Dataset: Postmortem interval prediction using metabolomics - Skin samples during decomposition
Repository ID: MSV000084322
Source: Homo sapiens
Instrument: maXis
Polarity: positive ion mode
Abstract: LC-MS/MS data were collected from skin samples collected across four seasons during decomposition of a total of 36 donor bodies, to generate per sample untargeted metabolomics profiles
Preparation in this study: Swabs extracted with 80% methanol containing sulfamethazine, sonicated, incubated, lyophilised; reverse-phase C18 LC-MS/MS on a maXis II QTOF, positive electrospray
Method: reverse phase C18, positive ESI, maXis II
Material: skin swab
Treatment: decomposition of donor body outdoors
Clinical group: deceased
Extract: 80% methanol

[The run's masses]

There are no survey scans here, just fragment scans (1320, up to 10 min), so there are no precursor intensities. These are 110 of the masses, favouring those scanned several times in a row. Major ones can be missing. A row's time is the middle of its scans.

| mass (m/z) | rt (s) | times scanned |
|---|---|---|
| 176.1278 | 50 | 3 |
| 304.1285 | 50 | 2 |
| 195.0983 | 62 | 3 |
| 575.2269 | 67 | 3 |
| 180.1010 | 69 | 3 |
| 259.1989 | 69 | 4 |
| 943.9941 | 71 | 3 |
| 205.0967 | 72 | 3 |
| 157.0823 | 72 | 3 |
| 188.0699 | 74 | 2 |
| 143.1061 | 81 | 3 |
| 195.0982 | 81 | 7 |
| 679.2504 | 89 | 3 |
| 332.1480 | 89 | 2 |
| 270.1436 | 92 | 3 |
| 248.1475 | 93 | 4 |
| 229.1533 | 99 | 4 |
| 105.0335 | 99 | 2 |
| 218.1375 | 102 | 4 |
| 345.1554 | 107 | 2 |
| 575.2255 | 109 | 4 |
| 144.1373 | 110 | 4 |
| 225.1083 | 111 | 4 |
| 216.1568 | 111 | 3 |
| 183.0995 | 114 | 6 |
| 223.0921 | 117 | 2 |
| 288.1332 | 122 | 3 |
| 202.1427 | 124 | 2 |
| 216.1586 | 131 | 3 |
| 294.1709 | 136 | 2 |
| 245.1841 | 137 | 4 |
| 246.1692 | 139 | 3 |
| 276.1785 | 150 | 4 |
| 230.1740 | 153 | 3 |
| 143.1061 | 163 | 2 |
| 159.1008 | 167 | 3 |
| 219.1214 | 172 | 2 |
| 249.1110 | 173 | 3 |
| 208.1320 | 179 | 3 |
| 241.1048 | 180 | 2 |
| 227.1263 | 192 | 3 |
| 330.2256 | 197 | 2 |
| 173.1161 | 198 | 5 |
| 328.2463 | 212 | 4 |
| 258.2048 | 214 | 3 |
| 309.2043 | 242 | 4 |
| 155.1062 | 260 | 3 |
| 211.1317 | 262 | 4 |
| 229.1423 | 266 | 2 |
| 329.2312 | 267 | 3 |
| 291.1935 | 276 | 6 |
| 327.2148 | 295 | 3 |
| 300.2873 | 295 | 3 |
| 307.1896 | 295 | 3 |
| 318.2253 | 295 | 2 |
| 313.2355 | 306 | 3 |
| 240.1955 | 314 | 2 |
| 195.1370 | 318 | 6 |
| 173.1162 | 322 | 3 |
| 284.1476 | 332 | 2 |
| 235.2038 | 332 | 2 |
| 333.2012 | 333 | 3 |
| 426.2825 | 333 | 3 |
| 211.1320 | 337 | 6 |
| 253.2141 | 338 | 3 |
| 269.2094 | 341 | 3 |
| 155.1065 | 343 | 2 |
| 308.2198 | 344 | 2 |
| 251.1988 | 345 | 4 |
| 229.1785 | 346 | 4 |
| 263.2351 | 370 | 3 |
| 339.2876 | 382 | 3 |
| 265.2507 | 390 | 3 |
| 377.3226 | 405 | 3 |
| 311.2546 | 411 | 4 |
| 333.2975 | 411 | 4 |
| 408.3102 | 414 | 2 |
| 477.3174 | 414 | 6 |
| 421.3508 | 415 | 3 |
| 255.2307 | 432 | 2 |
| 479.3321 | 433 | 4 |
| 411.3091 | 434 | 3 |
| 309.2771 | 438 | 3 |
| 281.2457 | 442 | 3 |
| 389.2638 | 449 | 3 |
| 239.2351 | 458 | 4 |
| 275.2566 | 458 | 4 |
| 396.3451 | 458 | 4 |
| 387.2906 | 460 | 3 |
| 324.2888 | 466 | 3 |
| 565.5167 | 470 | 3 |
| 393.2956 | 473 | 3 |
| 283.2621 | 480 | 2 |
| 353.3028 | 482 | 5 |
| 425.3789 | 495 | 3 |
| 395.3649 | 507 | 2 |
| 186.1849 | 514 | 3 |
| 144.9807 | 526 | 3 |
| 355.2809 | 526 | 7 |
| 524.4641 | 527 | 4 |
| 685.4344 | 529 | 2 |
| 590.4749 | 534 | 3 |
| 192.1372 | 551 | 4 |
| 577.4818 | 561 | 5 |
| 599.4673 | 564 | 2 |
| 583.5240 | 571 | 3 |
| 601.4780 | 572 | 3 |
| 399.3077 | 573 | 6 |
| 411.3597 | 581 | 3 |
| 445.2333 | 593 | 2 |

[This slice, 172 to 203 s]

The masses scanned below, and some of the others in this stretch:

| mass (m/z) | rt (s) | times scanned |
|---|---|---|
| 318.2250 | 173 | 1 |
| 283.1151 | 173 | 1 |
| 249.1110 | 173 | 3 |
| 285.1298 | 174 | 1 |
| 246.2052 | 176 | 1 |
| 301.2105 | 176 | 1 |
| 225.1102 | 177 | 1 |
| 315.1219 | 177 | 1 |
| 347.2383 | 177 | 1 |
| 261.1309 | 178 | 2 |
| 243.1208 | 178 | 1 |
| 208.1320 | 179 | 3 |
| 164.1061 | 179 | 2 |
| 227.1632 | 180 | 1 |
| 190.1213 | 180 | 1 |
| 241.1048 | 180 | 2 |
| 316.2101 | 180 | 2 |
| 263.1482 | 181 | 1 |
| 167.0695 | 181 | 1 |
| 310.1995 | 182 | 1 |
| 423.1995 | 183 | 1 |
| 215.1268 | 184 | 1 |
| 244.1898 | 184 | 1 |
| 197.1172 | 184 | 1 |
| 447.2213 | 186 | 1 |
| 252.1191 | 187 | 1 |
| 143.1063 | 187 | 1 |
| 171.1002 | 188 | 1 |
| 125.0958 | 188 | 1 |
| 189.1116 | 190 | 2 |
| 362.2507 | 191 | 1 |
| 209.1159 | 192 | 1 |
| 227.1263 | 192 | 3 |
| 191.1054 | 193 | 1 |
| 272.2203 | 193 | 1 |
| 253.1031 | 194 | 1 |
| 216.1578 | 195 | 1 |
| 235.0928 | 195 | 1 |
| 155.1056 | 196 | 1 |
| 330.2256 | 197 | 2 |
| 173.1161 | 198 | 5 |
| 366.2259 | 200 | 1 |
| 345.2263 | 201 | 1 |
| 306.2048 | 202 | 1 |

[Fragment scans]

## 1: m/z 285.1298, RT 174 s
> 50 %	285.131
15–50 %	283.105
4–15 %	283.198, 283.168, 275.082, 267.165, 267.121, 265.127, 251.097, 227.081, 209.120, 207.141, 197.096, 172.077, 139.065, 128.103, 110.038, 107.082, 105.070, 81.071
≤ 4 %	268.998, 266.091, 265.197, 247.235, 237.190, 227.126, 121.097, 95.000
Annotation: Precursor loses H2O to 267.121, HF to 265.127. Low-mass fragments fit 81.071 C6H9+.

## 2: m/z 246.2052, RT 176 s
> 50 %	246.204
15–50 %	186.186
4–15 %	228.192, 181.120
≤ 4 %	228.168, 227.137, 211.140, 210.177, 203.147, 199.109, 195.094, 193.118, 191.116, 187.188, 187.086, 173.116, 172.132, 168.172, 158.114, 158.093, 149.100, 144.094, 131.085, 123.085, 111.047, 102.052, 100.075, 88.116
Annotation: Composition C13H28NO3+; not identified further.

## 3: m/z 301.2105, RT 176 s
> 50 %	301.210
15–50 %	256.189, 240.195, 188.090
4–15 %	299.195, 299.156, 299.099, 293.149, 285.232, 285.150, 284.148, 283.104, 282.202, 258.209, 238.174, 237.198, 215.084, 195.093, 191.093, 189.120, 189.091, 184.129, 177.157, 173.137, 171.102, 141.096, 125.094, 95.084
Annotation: Precursor loses CH3NO to 256.189, CH2O2 + H2O to 237.198.

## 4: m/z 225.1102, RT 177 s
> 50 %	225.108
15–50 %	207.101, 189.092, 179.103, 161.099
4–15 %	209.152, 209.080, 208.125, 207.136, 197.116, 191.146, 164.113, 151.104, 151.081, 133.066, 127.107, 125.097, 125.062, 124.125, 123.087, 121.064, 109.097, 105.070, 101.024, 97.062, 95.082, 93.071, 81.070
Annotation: Precursor loses H2O to 207.101, CO to 197.116. Low-mass fragments fit 105.070 C8H9+.

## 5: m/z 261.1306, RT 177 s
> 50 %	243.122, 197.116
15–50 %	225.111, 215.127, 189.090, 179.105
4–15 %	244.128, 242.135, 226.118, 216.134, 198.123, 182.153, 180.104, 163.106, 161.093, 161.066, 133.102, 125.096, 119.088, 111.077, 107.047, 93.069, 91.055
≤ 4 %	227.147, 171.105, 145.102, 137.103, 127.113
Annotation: Ion formula probably C12H21O6+.
Annotated peaks:
  243.122 C12H19O5+ (loss of H2O)
  225.111 C12H17O4+ (loss of 2 H2O)
  215.127 C11H19O4+ (loss of CH2O2)
  197.116 C11H17O3+ (loss of CH2O2 + H2O)
  189.090 C12H13O2+
  179.105 C11H15O2+
  133.102 C10H13+
  125.096 C8H13O+
  93.069 C7H9+
  91.055 C7H7+

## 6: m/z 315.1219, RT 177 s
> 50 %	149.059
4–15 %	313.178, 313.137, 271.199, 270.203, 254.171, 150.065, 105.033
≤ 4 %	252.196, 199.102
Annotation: Likely Diethylene glycol dibenzoate, O=C(OCCOCCOC(=O)c1ccccc1)c1ccccc1 (C18H18O5, [M+H]+). This scan alone may not settle the call.
Annotated peaks:
  149.059 C9H9O2+ (*CCOC(=O)c1ccccc1)
  105.033 C7H5O+ benzoyl
Chance of each structure for C18H18O5 [M+H]+:
  0.86 Diethylene glycol dibenzoate, O=C(OCCOCCOC(=O)c1ccccc1)c1ccccc1
  0.14 other

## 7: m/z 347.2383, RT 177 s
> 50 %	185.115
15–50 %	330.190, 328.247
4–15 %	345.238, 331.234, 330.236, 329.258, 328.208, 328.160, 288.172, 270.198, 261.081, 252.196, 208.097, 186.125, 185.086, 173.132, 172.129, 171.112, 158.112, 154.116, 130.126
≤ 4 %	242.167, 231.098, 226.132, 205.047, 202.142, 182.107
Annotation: Composition C16H36NaO6+; not identified further. This scan alone may not settle the call.
Annotated peaks:
  185.115 C8H18NaO3+

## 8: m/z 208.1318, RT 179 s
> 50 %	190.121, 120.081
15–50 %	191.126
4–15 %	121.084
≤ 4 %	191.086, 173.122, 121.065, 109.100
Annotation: Composition C12H18NO2+; not identified further.
Annotated peaks:
  190.121 C12H16NO+ (loss of H2O)
  120.081 C8H10N+ (loss of C4H8O2)

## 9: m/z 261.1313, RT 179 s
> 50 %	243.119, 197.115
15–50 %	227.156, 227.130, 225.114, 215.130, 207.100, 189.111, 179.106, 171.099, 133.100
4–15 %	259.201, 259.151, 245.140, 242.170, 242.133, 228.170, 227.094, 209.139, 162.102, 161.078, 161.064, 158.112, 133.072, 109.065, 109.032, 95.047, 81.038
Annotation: Ion formula probably C12H21O6+. Another ion of the same compound would help confirm this.

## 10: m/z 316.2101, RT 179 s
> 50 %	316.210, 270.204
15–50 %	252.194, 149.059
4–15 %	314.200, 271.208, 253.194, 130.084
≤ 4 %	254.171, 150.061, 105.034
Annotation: Ion formula probably C16H30NO5+.
Annotated peaks:
  316.210 C16H30NO5+ (precursor)
  270.204 C15H28NO3+ (loss of CH2O2)
  252.194 C15H26NO2+ (loss of CH2O2 + H2O)
  149.059 C9H9O2+
  105.034 C7H5O+

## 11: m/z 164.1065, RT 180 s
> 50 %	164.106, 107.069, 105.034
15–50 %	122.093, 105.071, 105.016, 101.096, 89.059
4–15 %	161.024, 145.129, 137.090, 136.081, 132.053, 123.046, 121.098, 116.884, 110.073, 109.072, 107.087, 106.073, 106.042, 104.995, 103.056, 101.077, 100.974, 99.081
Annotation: Ion formula probably C10H14NO+.

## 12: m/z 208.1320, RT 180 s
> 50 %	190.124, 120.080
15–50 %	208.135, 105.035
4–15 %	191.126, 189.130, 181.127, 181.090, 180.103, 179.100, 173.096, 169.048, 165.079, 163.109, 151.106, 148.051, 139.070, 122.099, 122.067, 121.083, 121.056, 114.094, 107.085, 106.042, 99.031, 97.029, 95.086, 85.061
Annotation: Ion formula probably C12H18NO2+.
Annotated peaks:
  208.135 C12H18NO2+ (precursor)
  190.124 C12H16NO+ (loss of H2O)
  180.103 C10H14NO2+ (loss of C2H4)
  173.096 C12H13O+ (loss of H2O + NH3)
  120.080 C8H10N+ (loss of C4H8O2)
  107.085 C8H11+
  105.035 C7H5O+
  97.029 C5H5O2+
  95.086 C7H11+

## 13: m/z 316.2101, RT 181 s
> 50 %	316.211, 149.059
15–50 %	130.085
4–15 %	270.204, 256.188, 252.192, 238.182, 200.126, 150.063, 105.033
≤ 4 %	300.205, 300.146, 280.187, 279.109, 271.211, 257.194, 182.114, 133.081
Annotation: Ion formula probably C16H30NO5+. This scan alone may not settle the call.
Annotated peaks:
  316.211 C16H30NO5+ (precursor)
  270.204 C15H28NO3+ (loss of CH2O2)
  238.182 C14H24NO2+ (loss of C2H6O3)
  200.126 C10H18NO3+
  149.059 C9H9O2+
  130.085 C6H12NO2+
  105.033 C7H5O+

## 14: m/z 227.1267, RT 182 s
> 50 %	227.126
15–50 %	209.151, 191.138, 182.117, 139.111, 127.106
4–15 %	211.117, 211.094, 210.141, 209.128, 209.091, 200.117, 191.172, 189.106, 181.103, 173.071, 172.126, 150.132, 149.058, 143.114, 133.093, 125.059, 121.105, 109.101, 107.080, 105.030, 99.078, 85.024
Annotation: Ion formula probably C12H19O4+. This scan alone may not settle the call. Much of the strong signal is not assigned to this ion.

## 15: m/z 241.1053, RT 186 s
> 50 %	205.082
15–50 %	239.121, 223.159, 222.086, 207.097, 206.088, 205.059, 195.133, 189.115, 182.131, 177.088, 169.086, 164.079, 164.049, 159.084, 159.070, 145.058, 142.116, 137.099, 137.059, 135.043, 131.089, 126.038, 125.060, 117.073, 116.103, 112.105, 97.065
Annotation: Precursor loses CH2O2 + H2O to 177.088.

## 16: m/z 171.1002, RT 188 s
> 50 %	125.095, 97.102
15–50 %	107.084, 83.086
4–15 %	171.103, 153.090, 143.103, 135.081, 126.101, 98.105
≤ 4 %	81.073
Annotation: Composition C9H15O3+; not identified further.
Annotated peaks:
  171.103 C9H15O3+ (precursor)
  153.090 C9H13O2+ (loss of H2O)
  135.081 C9H11O+ (loss of 2 H2O)
  125.095 C8H13O+ (loss of CH2O2)
  97.102 C7H13+ (loss of C2H2O3)
  83.086 C6H11+ (loss of C3H4O3)
Chance of each structure for C9H14O3 [M+H]+:
  0.05 3-butyl-3-methyloxolane-2,5-dione, CCCCC1(C)CC(=O)OC1=O
  0.05 3,3,4,4-tetramethyloxane-2,6-dione, CC1(C)CC(=O)OC(=O)C1(C)C
  0.03 3-methyl-3-propyloxane-2,6-dione, CCCC1(C)CCC(=O)OC1=O
  0.87 other

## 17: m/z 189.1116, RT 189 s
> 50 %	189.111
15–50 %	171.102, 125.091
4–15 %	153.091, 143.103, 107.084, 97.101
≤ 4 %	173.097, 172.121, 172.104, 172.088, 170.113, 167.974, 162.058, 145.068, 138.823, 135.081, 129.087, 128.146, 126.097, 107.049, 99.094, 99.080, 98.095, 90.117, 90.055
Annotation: Tentatively Azelaic acid, O=C(O)CCCCCCCC(=O)O (C9H16O4, [M+H]+).

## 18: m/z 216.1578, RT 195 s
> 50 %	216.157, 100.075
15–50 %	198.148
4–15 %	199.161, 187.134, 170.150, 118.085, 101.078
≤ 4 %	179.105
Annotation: C11H22NO3+; most likely C11H21NO3 as [M+H]+. No structure assigned.
Annotated peaks:
  216.157 C11H22NO3+ (precursor)
  198.148 C11H20NO2+ (loss of H2O)
  187.134 C10H19O3+ (loss of CH3N)
  118.085 C5H12NO2+ (loss of C6H10O)
  100.075 C5H10NO+

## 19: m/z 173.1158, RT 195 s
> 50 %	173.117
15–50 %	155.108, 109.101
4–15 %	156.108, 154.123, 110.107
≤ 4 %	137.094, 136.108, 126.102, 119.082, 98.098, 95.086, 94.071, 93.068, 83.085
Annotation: C9H17O3+; most likely C9H16O3 as [M+H]+. No structure assigned.
Annotated peaks:
  173.117 C9H17O3+ (precursor)
  155.108 C9H15O2+ (loss of H2O)
  109.101 C8H13+ (loss of CH2O2 + H2O)
  95.086 C7H11+ (loss of C2H6O3)
  83.085 C6H11+ (loss of C3H6O3)

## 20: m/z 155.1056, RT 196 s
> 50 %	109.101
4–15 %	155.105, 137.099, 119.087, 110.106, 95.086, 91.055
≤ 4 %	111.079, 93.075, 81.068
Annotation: Elutes with scan 19, and together they fit one molecule, C9H16O3, as [M+H]+ there and [M+H-H2O]+ here. So this ion is probably C9H15O2+.
Annotated peaks:
  119.087 C9H11+ (loss of 2 H2O)
  109.101 C8H13+ (loss of CH2O2)
  95.086 C7H11+ (loss of C2H4O2)
  91.055 C7H7+
Chance of each structure for C9H14O2 [M+H]+:
  0.43 2-nonen-4-olide, CCCCCC1C=CC(=O)O1
  0.05 2-butan-2-yl-2,3-dihydropyran-6-one, CCC(C)C1CC=CC(=O)O1
  0.03 2-butyl-3-methyl-2H-furan-5-one, CCCCC1OC(=O)C=C1C
  0.49 other

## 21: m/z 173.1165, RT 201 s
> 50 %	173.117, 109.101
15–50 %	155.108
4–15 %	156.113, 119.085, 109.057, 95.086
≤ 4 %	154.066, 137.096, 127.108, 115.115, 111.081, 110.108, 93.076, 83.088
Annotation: Composition C9H17O3+; not identified further.
Annotated peaks:
  173.117 C9H17O3+ (precursor)
  155.108 C9H15O2+ (loss of H2O)
  137.096 C9H13O+ (loss of 2 H2O)
  119.085 C9H11+ (loss of 3 H2O)
  109.101 C8H13+ (loss of CH2O2 + H2O)
  95.086 C7H11+ (loss of C2H6O3)

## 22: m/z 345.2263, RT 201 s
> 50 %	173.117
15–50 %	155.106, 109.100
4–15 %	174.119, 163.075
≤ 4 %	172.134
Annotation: Elutes with scan 19, and together they fit one molecule, C9H16O3, as [M+H]+ there and [2M+H]+ here. So this ion is probably C18H33O6+.
Annotated peaks:
  173.117 C9H17O3+
  163.075 C10H11O2+
  155.106 C9H15O2+
  109.100 C8H13+

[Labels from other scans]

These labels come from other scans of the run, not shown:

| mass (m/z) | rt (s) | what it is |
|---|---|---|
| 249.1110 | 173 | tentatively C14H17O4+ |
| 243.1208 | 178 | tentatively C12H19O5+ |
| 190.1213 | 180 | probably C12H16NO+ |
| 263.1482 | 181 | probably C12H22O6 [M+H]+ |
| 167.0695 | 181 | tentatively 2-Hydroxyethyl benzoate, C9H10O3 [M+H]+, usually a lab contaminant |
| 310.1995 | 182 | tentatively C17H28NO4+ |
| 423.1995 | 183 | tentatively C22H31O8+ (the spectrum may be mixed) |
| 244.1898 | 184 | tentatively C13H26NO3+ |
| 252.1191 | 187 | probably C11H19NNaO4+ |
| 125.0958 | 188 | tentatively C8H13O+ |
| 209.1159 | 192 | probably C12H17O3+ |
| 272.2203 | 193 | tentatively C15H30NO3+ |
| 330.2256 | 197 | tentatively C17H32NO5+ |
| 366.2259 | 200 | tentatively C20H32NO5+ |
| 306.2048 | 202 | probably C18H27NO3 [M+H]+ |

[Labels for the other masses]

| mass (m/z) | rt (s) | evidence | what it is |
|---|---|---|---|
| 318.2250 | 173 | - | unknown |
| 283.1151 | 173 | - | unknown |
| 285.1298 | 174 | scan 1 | unknown |
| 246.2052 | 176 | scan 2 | probably C13H28NO3+ |
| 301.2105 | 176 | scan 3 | unknown |
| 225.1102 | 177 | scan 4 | unknown |
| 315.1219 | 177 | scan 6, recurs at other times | likely Diethylene glycol dibenzoate, C18H18O5 [M+H]+, usually a lab contaminant (perhaps background, or a peak's tail) |
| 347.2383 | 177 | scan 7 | probably C16H36NaO6+ |
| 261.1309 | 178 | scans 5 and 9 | tentatively C12H21O6+ |
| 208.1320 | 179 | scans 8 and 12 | C12H18NO2+ |
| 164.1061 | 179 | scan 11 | tentatively C10H14NO+ |
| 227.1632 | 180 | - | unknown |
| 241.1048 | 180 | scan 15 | unknown |
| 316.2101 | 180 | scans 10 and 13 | tentatively C16H30NO5+ |
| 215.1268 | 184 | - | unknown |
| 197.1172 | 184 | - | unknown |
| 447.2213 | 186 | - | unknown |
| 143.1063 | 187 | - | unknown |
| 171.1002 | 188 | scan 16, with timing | probably [M+H-H2O]+ of the molecule that gives 189.1116 (tentatively Azelaic acid) |
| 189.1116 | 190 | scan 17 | tentatively Azelaic acid, C9H16O4 [M+H]+ |
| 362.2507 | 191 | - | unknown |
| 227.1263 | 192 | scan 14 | tentatively C12H19O4+ (the spectrum may be mixed) |
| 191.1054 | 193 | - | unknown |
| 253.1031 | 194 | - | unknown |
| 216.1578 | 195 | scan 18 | probably C11H21NO3 [M+H]+ |
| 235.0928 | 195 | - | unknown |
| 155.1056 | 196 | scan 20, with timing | probably [M+H-H2O]+ of the molecule that gives 173.1161 (C9H16O3) |
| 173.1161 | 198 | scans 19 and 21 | probably C9H16O3 [M+H]+ |
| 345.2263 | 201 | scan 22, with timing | probably [2M+H]+ of the molecule that gives 173.1161 (C9H16O3) |

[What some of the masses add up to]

- At 190 s, 2 masses probably come from one molecule, tentatively Azelaic acid (C9H16O4): 189.1116 [M+H]+ and 171.1002 [M+H-H2O]+.
- At 198 s, 3 masses probably come from one molecule, C9H16O3: 173.1161 [M+H]+, 155.1056 [M+H-H2O]+ and 345.2263 [2M+H]+.